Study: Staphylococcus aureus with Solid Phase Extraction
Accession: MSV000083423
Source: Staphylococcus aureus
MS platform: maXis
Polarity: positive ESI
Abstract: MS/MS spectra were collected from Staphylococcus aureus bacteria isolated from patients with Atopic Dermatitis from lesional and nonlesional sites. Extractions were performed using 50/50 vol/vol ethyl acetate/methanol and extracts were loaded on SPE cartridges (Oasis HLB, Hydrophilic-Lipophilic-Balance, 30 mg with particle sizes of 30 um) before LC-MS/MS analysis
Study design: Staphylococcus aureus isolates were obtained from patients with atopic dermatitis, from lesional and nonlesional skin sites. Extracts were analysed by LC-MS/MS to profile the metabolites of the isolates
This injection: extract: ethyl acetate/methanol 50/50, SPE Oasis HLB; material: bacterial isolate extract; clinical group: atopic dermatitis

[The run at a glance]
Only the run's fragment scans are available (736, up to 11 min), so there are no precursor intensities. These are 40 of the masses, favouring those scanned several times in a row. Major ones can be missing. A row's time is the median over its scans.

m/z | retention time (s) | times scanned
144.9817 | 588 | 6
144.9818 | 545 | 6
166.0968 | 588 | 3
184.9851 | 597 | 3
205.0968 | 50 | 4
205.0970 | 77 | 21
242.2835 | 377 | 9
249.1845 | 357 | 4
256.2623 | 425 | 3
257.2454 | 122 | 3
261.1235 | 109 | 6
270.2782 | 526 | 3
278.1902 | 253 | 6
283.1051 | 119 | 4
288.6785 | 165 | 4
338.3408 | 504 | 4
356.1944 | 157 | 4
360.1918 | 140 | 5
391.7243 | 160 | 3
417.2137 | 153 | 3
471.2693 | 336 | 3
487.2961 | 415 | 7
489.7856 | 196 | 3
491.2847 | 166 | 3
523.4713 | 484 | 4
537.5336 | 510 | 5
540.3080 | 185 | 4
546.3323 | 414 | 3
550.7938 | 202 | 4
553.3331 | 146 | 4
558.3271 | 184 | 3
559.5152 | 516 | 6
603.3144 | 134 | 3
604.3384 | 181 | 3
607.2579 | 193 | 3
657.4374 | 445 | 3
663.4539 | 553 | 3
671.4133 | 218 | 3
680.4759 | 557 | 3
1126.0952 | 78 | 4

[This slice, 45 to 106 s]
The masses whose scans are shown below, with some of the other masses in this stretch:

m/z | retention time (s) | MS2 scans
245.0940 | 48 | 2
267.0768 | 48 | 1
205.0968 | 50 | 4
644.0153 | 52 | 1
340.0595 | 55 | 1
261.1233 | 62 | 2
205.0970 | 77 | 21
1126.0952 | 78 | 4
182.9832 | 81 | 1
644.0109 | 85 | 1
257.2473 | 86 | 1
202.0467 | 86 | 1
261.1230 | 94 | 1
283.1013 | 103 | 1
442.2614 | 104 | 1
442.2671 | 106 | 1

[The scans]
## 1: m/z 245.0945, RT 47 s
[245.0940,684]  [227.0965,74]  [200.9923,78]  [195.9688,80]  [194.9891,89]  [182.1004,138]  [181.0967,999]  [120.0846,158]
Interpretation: Tentatively Cyclo(L-Pro-OMet), C[S+]([O-])CCC1NC(=O)C2CCCN2C1=O or a related isomer (C10H16N2O3S, [M+H]+). Confidence 0.58.
Assigned peaks:
245.0940 = C10H17N2O3S+ (precursor)
181.0967 = C9H13N2O2+ (loss of CH4OS)
120.0846 = C5H14NS+

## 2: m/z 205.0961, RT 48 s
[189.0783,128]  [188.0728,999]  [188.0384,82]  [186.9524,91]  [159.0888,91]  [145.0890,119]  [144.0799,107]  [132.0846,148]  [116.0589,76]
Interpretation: Composition C11H13N2O2+; not identified further. This scan alone may not settle the call.

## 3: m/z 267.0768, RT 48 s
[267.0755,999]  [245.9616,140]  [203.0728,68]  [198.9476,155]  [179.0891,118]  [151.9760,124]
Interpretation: Appears at about the same time as scan 1, and together they fit one molecule, C10H16N2O3S, as [M+H]+ there and [M+Na]+ here. The ion is then C10H16N2NaO3S+.
Assigned peaks:
267.0755 = C10H16N2NaO3S+ (precursor)
151.9760 = C4H3NNaO2S+

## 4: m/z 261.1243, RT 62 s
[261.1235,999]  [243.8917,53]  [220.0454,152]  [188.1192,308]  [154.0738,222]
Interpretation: Ion C14H17N2O3+, likely [M+H]+ of C14H16N2O3; structure open. This scan alone may not settle the call. Confidence 0.73.
Structure candidates for C14H16N2O3 [M+H]+, most likely first:
cyclo(tyrosyl-prolyl), O=C1NC(Cc2ccc(O)cc2)C(=O)N2CCCC12: 39%
O=C1NC(C2CC2)C(=O)NC1Cc1ccc(O)cc1: 5%
none of these: 56%

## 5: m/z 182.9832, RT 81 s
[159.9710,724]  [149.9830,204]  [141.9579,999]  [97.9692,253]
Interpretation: Likely inorganic or metal-containing ion. This scan alone may not settle the call. Confidence 0.76.

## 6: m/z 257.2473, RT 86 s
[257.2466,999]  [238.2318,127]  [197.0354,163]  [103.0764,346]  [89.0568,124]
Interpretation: [M+H]+ of C16H32O2; probably Ethyl myristate, CCCCCCCCCCCCCC(=O)OCC or a near isomer.

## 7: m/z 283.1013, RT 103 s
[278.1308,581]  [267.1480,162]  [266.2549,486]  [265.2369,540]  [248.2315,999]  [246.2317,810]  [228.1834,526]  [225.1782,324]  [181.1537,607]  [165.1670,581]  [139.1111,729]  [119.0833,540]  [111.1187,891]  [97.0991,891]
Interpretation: Best ion formula, uncertain: C14H16N2NaO3+. Another ion of the same compound would help confirm this. Some main peaks are unassigned, so the spectrum may be mixed.

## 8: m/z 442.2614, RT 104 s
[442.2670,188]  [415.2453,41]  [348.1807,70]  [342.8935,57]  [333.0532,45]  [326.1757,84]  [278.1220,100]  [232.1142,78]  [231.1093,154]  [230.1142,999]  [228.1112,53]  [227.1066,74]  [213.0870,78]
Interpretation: Ion C20H36N5O6+, likely [M+H]+ of C20H35N5O6; structure open. This scan alone may not settle the call. Confidence 0.75.
Assigned peaks:
442.2670 = C20H36N5O6+ (precursor)
228.1112 = C13H14N3O+
227.1066 = C15H15O2+
213.0870 = C9H13N2O4+
Structure candidates for C20H35N5O6 [M+H]+, most likely first:
CCC(C)C(N)C(=O)NC(C(=O)N1CCCC1C(=O)NC(CC(N)=O)C(=O)O)C(C)C (in silico): 8%
CC(C)CC(N)C(=O)NC(C(=O)N1CCCC1C(=O)NC(CC(N)=O)C(=O)O)C(C)C (in silico): 4%
none of these: 88%

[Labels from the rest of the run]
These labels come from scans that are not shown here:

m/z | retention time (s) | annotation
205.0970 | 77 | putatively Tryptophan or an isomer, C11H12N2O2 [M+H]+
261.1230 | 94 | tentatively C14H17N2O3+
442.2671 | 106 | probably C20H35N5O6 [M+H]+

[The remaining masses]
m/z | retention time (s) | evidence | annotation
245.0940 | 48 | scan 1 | tentatively Cyclo(L-Pro-OMet) or an isomer, C10H16N2O3S [M+H]+
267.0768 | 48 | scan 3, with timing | probably [M+Na]+ of the molecule that gives 245.0940 (tentatively Cyclo(L-Pro-OMet) or an isomer)
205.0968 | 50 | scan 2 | probably C11H13N2O2+
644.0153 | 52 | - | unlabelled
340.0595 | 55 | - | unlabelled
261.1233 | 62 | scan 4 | probably C14H16N2O3 [M+H]+
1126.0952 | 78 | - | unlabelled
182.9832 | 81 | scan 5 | probably an inorganic or metal-containing ion
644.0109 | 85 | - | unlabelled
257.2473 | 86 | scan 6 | likely Ethyl myristate or an isomer, C16H32O2 [M+H]+
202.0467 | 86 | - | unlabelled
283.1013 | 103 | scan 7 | tentatively C14H16N2NaO3+ (the spectrum may be mixed)
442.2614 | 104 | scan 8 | probably C20H35N5O6 [M+H]+

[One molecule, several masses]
- At 48 s, 2 masses probably come from one molecule, tentatively Cyclo(L-Pro-OMet) or an isomer (C10H16N2O3S): 245.0940 [M+H]+ and 267.0768 [M+Na]+.